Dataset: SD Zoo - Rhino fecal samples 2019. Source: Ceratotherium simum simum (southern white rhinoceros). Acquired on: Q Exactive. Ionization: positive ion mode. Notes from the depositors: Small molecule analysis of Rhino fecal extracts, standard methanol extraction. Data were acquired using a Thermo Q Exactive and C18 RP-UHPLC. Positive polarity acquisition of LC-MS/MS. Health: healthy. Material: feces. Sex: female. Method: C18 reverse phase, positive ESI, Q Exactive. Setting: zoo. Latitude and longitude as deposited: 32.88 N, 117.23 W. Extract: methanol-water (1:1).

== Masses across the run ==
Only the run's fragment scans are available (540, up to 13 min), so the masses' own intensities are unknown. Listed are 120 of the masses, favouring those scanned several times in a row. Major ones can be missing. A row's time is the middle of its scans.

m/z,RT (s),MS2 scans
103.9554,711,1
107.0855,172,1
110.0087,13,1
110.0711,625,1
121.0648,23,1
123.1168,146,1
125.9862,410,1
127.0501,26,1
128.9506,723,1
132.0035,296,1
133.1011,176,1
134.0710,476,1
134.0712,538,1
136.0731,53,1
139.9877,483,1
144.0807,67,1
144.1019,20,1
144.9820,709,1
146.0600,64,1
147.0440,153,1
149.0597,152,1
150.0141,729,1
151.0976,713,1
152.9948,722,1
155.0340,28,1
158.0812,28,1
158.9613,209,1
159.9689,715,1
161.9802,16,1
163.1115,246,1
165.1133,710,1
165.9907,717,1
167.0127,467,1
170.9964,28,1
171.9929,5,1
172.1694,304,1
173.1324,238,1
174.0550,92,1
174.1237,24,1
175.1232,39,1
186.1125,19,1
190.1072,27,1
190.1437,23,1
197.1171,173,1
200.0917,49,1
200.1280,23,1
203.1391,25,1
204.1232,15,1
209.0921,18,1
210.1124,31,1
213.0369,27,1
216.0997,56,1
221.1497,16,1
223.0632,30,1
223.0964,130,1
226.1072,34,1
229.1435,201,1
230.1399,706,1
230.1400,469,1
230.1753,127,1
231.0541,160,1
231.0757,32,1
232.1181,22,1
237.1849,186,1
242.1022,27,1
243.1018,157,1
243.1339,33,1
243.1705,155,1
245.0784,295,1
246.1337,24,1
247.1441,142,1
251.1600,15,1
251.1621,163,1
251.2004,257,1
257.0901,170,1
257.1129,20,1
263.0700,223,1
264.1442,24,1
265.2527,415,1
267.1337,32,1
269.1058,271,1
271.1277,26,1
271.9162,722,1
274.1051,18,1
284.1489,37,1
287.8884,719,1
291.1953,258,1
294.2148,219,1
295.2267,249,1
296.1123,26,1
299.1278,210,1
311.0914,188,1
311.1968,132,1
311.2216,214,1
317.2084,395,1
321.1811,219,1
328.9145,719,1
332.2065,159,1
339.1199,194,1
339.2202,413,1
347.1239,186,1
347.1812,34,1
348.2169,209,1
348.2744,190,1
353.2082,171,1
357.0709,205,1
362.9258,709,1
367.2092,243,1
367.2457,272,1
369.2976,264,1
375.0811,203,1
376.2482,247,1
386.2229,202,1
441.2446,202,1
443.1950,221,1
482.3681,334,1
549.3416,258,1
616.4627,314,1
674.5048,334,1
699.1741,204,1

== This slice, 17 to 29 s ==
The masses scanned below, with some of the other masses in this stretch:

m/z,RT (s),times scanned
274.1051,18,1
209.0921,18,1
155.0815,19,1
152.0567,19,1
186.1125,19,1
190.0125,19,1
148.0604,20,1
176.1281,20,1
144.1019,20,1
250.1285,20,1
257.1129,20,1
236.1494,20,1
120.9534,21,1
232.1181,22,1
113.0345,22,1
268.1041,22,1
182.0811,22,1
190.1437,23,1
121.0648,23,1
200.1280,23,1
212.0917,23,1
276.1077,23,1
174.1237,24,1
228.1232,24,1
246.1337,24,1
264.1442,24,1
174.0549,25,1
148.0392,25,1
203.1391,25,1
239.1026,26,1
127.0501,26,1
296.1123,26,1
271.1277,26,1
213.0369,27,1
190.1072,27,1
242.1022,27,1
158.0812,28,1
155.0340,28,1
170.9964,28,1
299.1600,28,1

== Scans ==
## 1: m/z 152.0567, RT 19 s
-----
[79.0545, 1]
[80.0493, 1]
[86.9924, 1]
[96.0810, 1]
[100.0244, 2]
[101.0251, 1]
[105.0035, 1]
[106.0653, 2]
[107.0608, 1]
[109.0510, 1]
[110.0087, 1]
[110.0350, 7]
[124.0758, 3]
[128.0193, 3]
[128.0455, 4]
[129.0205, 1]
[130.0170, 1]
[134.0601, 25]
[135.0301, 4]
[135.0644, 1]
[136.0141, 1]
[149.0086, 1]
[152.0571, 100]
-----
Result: Ion formula C5H6N5O+; adduct and structure open.

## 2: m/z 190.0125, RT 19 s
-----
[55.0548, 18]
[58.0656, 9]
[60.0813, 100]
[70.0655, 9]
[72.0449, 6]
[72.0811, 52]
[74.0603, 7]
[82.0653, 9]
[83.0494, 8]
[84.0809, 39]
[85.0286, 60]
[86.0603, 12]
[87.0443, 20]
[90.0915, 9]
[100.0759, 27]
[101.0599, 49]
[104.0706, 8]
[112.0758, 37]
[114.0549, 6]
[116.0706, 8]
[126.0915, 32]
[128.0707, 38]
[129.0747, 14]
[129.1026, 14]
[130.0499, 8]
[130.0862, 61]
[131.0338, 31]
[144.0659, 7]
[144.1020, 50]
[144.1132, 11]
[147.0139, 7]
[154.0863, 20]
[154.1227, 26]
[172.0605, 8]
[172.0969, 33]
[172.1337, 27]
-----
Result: Ion formula C5H5KN5O+; adduct and structure open. Another ion of the same compound would help confirm this. Some main peaks are unassigned, so the spectrum may be mixed.

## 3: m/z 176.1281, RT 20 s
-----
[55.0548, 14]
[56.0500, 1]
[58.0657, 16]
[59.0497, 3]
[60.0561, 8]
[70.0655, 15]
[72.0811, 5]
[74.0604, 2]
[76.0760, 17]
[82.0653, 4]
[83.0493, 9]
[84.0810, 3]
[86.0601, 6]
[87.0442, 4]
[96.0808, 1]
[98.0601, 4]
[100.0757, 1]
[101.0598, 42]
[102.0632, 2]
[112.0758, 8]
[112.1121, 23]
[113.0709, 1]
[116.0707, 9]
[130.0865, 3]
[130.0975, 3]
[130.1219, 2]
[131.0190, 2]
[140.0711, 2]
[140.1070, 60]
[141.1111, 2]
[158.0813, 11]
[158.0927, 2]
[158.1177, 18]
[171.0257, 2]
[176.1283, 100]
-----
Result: Tentatively 5-(2-hydroxypropylamino)pentanoic acid, CC(O)CNCCCCC(=O)O (C8H17NO3, [M+H]+).
Fragment ions: 55.0548 C4H7+; 58.0657 C3H8N+; 59.0497 C3H7O+; 70.0655 C4H8N+; 72.0811 C4H10N+; 76.0760 C3H10NO+; 82.0653 C5H8N+; 83.0493 C5H7O+; 84.0810 C5H10N+ (loss of C3H8O3); 86.0601 C4H8NO+ (loss of C4H10O2); 87.0442 C4H7O2+ (loss of C4H11NO); 98.0601 C5H8NO+; 101.0598 C5H9O2+ (loss of C3H9NO); 112.0758 C6H10NO+; 112.1121 C7H14N+ (loss of CH2O2 + H2O); 116.0707 C5H10NO2+ (loss of C3H8O); 130.0865 C6H12NO2+ (loss of C2H6O); 140.1070 C8H14NO+ (loss of 2 H2O); 158.1177 C8H16NO2+ (loss of H2O); 176.1283 C8H18NO3+ precursor
Structure candidates for C8H17NO3 [M+H]+, most likely first: 0.62 5-(2-hydroxypropylamino)pentanoic acid, CC(O)CNCCCCC(=O)O; 0.09 5-(3-hydroxypropylamino)pentanoic acid, O=C(O)CCCCNCCCO; 0.29 not listed

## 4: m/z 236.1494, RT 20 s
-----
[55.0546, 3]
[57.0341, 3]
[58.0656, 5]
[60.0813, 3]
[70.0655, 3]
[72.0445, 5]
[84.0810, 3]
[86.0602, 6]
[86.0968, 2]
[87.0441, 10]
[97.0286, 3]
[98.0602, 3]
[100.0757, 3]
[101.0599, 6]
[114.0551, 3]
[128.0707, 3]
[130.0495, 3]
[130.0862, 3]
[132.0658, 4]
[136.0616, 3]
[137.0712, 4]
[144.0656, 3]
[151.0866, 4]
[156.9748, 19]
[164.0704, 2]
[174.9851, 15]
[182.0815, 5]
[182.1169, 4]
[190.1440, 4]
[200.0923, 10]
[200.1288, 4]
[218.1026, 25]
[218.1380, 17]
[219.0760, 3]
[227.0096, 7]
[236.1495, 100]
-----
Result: Ion formula C10H22NO5+; adduct and structure open. This scan alone may not settle the call.

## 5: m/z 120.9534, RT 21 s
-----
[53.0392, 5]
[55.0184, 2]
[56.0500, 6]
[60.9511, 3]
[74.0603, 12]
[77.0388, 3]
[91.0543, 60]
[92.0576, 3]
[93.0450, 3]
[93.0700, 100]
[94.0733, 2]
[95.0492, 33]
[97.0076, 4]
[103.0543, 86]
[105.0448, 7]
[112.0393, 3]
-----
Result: No confident match or formula.

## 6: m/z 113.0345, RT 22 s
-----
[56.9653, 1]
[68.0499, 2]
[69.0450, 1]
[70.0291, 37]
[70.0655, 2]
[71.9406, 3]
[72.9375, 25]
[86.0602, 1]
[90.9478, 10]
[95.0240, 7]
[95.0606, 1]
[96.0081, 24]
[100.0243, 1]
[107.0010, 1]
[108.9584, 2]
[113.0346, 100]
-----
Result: [M+H]+ of C4H4N2O2, probably Uracil, O=c1cc[nH]c(=O)[nH]1. Class: Diazines.
Fragment ions: 70.0291 C3H4NO+ (loss of HNCO); 95.0240 C4H3N2O+ (loss of H2O); 96.0081 C4H2NO2+ (loss of NH3); 113.0346 C4H5N2O2+ precursor
Structure candidates for C4H4N2O2 [M+H]+, most likely first: 0.78 Uracil, O=c1cc[nH]c(=O)[nH]1; 0.22 not listed

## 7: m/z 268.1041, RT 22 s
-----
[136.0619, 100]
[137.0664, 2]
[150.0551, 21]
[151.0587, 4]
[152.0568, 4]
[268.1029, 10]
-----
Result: [M+H]+ of C10H13N5O4, probably Adenosine, Nc1ncnc2c1ncn2C1OC(CO)C(O)C1O. Class: Purine nucleosides.
Fragment ions: 136.0619 C5H6N5+ protonated adenine; 150.0551 C8H8NO2+; 268.1029 C10H14N5O4+ precursor
Structure candidates for C10H13N5O4 [M+H]+, most likely first: 0.76 Adenosine, Nc1ncnc2c1ncn2C1OC(CO)C(O)C1O; 0.24 not listed

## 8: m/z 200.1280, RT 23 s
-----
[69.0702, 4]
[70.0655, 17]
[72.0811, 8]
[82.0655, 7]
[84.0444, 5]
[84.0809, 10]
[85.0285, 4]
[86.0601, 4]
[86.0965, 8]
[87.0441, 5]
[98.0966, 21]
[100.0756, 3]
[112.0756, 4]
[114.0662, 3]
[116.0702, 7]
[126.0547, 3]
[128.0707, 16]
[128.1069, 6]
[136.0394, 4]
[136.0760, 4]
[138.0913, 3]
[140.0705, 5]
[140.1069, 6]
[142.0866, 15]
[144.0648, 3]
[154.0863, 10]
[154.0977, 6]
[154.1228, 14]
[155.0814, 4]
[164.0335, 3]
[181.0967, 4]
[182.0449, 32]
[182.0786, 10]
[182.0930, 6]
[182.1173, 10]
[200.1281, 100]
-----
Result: Ion formula C10H18NO3+; adduct and structure open.
Fragment ions: 69.0702 C5H9+; 70.0655 C4H8N+; 72.0811 C4H10N+; 82.0655 C5H8N+; 84.0444 C4H6NO+; 84.0809 C5H10N+; 85.0285 C4H5O2+; 86.0601 C4H8NO+; 86.0965 C5H12N+; 87.0441 C4H7O2+; 98.0966 C6H12N+; 100.0756 C5H10NO+; 112.0756 C6H10NO+ (loss of C4H8O2); 116.0702 C5H10NO2+ (loss of C5H8O); 126.0547 C6H8NO2+ (loss of C4H10O); 128.0707 C6H10NO2+ (loss of C4H8O); 128.1069 C7H14NO+ (loss of C3H4O2); 136.0760 C8H10NO+; 138.0913 C8H12NO+ (loss of C2H6O2); 140.0705 C7H10NO2+ (loss of C3H8O); 140.1069 C8H14NO+ (loss of C2H4O2); 142.0866 C7H12NO2+ (loss of C3H6O); 144.0648 C6H10NO3+ (loss of C4H8); 154.0863 C8H12NO2+ (loss of C2H6O); 154.1228 C9H16NO+ (loss of CH2O2); 182.0930 C10H14O3+•; 182.1173 C10H16NO2+ (loss of H2O); 200.1281 C10H18NO3+ precursor

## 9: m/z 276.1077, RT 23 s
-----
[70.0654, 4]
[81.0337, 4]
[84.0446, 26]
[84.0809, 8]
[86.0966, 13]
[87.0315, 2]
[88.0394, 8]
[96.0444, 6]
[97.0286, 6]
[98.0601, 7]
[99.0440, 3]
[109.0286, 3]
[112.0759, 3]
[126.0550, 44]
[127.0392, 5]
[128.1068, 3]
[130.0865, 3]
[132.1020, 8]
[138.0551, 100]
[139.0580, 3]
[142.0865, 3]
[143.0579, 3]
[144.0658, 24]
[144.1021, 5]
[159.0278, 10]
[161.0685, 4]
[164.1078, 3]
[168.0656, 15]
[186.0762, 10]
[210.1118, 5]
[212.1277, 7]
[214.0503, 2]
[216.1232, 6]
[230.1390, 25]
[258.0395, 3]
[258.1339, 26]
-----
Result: Tentatively N-Acetylmuramic Acid, CC(=O)NC1C(O)OC(CO)C(O)C1OC(C)C(=O)O (C11H19NO8, [M+H-H2O]+). Class: Organooxygen compounds.
Fragment ions: 84.0446 C4H6NO+; 84.0809 C5H10N+; 86.0966 C5H12N+; 88.0394 C3H6NO2+; 96.0444 C5H6NO+; 97.0286 C5H5O2+; 98.0601 C5H8NO+; 126.0550 C6H8NO2+; 127.0392 C6H7O3+; 132.1020 C6H14NO2+; 138.0551 C7H8NO2+; 144.0658 C6H10NO3+; 144.1021 C7H14NO2+; 168.0656 C8H10NO3+; 186.0762 C8H12NO4+ (loss of C3H6O3)
Structure candidates, most likely first: 0.70 N-Acetylmuramic Acid, CC(=O)NC1C(O)OC(CO)C(O)C1OC(C)C(=O)O as [M+H-H2O]+; 0.17 CC(O)=NC1C2OCC(O2)C(O)C1OC(C)C(=O)O as [M+H]+; 0.13 not listed

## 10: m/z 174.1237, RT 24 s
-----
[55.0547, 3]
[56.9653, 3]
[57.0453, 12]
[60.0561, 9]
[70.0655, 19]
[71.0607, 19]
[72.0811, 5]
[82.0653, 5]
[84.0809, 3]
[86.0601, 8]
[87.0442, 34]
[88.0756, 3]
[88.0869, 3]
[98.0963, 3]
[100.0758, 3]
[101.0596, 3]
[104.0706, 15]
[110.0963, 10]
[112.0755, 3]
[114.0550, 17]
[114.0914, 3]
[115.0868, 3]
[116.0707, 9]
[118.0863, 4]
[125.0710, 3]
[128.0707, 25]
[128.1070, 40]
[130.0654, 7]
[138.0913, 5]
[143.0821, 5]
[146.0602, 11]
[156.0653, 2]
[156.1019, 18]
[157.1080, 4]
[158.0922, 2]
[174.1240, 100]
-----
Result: Ion C7H16N3O2+, likely [M+H]+ of C7H15N3O2; structure open. Class: Carboxylic acids and derivatives.
Fragment ions: 55.0547 C4H7+; 57.0453 C2H5N2+; 70.0655 C4H8N+; 71.0607 C3H7N2+; 72.0811 C4H10N+; 82.0653 C5H8N+ (loss of C2H8N2O2); 84.0809 C5H10N+ (loss of C2H6N2O2); 86.0601 C4H8NO+ (loss of C3H8N2O); 87.0442 C4H7O2+ (loss of C3H9N3); 88.0756 C4H10NO+ (loss of C3H6N2O); 88.0869 C3H10N3+ (loss of C4H6O2); 98.0963 C6H12N+ (loss of CH4N2O2); 100.0758 C5H10NO+ (loss of C2H6N2O); 101.0596 C5H9O2+ (loss of C2H7N3); 104.0706 C4H10NO2+ (loss of C3H6N2); 112.0755 C6H10NO+ (loss of CH6N2O); 114.0550 C5H8NO2+ (loss of C2H8N2); 114.0914 C6H12NO+ (loss of CH4N2O); 115.0868 C5H11N2O+ (loss of C2H5NO); 116.0707 C5H10NO2+ (loss of C2H6N2); 118.0863 C5H12NO2+ (loss of C2H4N2); 125.0710 C6H9N2O+; 128.0707 C6H10NO2+ (loss of CH6N2); 143.0821 C6H11N2O2+ (loss of CH5N); 158.0922 C6H12N3O2+ (loss of CH4); 174.1240 C7H16N3O2+ precursor
Structure candidates for C7H15N3O2 [M+H]+, most likely first: 0.21 CN=C(NC)NCCCC(=O)O (in silico); 0.79 not listed

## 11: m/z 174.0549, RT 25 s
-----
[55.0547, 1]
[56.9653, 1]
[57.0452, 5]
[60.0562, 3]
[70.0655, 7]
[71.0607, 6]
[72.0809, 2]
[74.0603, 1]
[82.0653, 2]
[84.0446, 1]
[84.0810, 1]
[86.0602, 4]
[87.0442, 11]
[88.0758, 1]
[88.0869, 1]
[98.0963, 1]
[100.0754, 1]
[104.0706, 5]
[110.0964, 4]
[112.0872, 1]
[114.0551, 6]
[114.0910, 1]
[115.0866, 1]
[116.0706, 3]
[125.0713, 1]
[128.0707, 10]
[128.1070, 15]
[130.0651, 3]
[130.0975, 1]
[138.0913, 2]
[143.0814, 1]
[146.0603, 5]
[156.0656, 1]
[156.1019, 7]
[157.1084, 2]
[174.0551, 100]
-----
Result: Ion C10H8NO2+, likely [M+H]+ of C10H7NO2; structure open.

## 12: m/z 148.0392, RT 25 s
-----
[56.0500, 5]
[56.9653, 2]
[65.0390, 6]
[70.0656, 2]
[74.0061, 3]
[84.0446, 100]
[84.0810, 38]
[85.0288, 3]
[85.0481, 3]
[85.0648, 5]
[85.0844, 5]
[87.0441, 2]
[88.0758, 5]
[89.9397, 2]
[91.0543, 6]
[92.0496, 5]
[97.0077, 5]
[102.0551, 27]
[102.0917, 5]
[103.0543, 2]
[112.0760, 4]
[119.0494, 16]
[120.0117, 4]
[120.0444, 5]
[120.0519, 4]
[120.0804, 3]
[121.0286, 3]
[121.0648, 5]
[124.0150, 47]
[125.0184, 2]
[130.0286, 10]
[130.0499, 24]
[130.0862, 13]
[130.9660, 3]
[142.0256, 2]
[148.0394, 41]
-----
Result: Tentative composition C8H6NO2+. Possibly formed in the source. Some main peaks are unassigned, so the spectrum may be mixed.

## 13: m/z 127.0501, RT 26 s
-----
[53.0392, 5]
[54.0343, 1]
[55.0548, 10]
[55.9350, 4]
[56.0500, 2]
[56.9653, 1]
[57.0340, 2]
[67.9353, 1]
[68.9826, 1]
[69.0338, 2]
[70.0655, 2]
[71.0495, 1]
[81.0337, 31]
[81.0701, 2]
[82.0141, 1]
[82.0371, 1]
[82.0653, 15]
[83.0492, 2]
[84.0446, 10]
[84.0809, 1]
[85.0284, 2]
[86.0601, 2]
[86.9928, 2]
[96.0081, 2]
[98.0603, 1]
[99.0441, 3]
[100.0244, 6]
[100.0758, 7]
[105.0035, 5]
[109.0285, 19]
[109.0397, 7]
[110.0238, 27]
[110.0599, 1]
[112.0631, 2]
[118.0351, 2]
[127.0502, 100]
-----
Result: Ion C5H7N2O2+, likely [M+H]+ of C5H6N2O2; structure open.

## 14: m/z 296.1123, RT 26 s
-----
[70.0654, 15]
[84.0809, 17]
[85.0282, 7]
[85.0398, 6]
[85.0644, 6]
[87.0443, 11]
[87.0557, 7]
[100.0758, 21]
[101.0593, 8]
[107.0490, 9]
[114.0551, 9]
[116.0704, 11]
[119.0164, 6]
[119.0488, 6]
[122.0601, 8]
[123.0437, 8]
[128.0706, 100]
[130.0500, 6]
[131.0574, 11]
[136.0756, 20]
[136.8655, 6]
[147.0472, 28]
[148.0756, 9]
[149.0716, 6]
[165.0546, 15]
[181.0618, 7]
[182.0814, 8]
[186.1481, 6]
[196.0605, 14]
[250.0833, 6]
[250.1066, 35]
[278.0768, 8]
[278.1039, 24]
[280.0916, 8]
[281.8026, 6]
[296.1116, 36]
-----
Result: Ion C14H18NO6+, likely [M+H]+ of C14H17NO6; structure open.
Fragment ions: 70.0654 C4H8N+; 84.0809 C5H10N+; 85.0282 C4H5O2+; 85.0644 C5H9O+; 87.0443 C4H7O2+; 100.0758 C5H10NO+; 101.0593 C5H9O2+; 107.0490 C7H7O+; 114.0551 C5H8NO2+; 116.0704 C5H10NO2+; 119.0488 C8H7O+; 122.0601 C7H8NO+; 123.0437 C7H7O2+; 128.0706 C6H10NO2+; 130.0500 C5H8NO3+; 136.0756 C8H10NO+; 148.0756 C9H10NO+; 165.0546 C9H9O3+; 182.0814 C9H12NO3+; 196.0605 C9H10NO4+; 250.1066 C13H16NO4+ (loss of CH2O2); 296.1116 C14H18NO6+ precursor

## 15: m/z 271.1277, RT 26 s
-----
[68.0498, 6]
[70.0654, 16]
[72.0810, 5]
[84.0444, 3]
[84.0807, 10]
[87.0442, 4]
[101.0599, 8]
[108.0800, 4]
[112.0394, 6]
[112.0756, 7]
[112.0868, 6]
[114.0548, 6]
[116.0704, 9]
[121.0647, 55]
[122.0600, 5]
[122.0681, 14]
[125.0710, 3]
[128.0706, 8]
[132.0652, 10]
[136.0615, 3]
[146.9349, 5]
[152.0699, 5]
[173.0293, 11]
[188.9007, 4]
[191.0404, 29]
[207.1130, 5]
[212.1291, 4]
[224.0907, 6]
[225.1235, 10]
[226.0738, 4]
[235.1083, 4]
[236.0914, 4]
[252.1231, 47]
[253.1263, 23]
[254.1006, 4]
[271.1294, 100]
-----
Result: Ion C12H19N2O5+, likely [M+H]+ of C12H18N2O5; structure open. Class: Carboxylic acids and derivatives. This scan alone may not settle the call.
Fragment ions: 68.0498 C4H6N+; 70.0654 C4H8N+; 72.0810 C4H10N+; 84.0444 C4H6NO+; 84.0807 C5H10N+; 87.0442 C4H7O2+; 101.0599 C5H9O2+; 108.0800 C7H10N+; 112.0394 C5H6NO2+; 112.0756 C6H10NO+; 114.0548 C5H8NO2+; 116.0704 C5H10NO2+; 121.0647 C8H9O+; 122.0600 C7H8NO+; 125.0710 C6H9N2O+; 128.0706 C6H10NO2+; 132.0652 C5H10NO3+; 152.0699 C8H10NO2+; 207.1130 C11H15N2O2+ (loss of CH2O2 + H2O); 212.1291 C11H18NO3+ (loss of CHNO2); 225.1235 C11H17N2O3+ (loss of CH2O2); 235.1083 C12H15N2O3+ (loss of 2 H2O); 236.0914 C12H14NO4+ (loss of H2O + NH3); 271.1294 C12H19N2O5+ precursor

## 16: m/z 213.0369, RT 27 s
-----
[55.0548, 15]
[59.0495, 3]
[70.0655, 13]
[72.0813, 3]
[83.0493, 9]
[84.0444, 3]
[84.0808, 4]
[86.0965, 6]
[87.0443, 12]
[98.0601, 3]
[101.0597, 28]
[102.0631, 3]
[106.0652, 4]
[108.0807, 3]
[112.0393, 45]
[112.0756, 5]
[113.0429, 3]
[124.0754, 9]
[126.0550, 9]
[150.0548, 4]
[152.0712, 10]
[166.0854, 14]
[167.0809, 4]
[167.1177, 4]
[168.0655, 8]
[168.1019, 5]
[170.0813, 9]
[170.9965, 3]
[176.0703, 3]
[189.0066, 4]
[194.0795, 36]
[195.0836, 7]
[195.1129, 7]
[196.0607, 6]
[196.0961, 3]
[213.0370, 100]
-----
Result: Fragments with one fitting formula: 101.0597 C5H9O2+, 87.0443 C4H7O2+, 83.0493 C5H7O+, 59.0495 C3H7O+.

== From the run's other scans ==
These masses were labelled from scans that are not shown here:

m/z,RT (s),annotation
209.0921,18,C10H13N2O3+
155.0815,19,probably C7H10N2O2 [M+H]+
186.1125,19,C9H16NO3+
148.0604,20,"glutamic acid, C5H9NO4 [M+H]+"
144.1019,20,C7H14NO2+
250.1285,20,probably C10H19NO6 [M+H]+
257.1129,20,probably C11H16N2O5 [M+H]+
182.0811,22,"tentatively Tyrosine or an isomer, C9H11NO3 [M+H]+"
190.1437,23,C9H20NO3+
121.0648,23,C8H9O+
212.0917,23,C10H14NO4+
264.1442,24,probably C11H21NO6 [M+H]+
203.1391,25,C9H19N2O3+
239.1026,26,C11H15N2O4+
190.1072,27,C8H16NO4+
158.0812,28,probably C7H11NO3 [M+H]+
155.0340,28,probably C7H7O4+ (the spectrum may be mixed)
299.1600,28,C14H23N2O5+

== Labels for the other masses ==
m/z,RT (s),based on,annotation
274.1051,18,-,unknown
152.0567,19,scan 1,probably C5H6N5O+
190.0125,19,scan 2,probably C5H5KN5O+ (the spectrum may be mixed)
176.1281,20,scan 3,"tentatively 5-(2-hydroxypropylamino)pentanoic acid, C8H17NO3 [M+H]+"
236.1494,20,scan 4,probably C10H22NO5+
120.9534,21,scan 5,unknown
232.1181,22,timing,probably [M+H-H2O]+ of the molecule that gives 250.1285 (C10H19NO6)
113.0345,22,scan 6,"likely Uracil, C4H4N2O2 [M+H]+"
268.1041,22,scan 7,"likely Adenosine, C10H13N5O4 [M+H]+"
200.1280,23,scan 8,C10H18NO3+
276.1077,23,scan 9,"tentatively N-Acetylmuramic Acid, C11H19NO8 [M+H-H2O]+"
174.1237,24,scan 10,probably C7H15N3O2 [M+H]+
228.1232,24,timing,probably [M+H-2H2O]+ of the molecule that gives 264.1442 (C11H21NO6)
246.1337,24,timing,probably [M+H-H2O]+ of the molecule that gives 264.1442 (C11H21NO6)
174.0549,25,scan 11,probably C10H7NO2 [M+H]+
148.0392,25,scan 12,tentatively C8H6NO2+ (the spectrum may be mixed)
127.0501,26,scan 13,probably C5H6N2O2 [M+H]+
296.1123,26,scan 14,probably C14H17NO6 [M+H]+
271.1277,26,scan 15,probably C12H18N2O5 [M+H]+
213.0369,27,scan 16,unknown
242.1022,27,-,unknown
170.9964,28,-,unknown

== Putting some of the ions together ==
- At 20 s, 2 masses probably come from one molecule, C10H19NO6: 250.1285 [M+H]+ and 232.1181 [M+H-H2O]+.
- At 24 s, 3 masses probably come from one molecule, C11H21NO6: 264.1442 [M+H]+, 246.1337 [M+H-H2O]+ and 228.1232 [M+H-2H2O]+.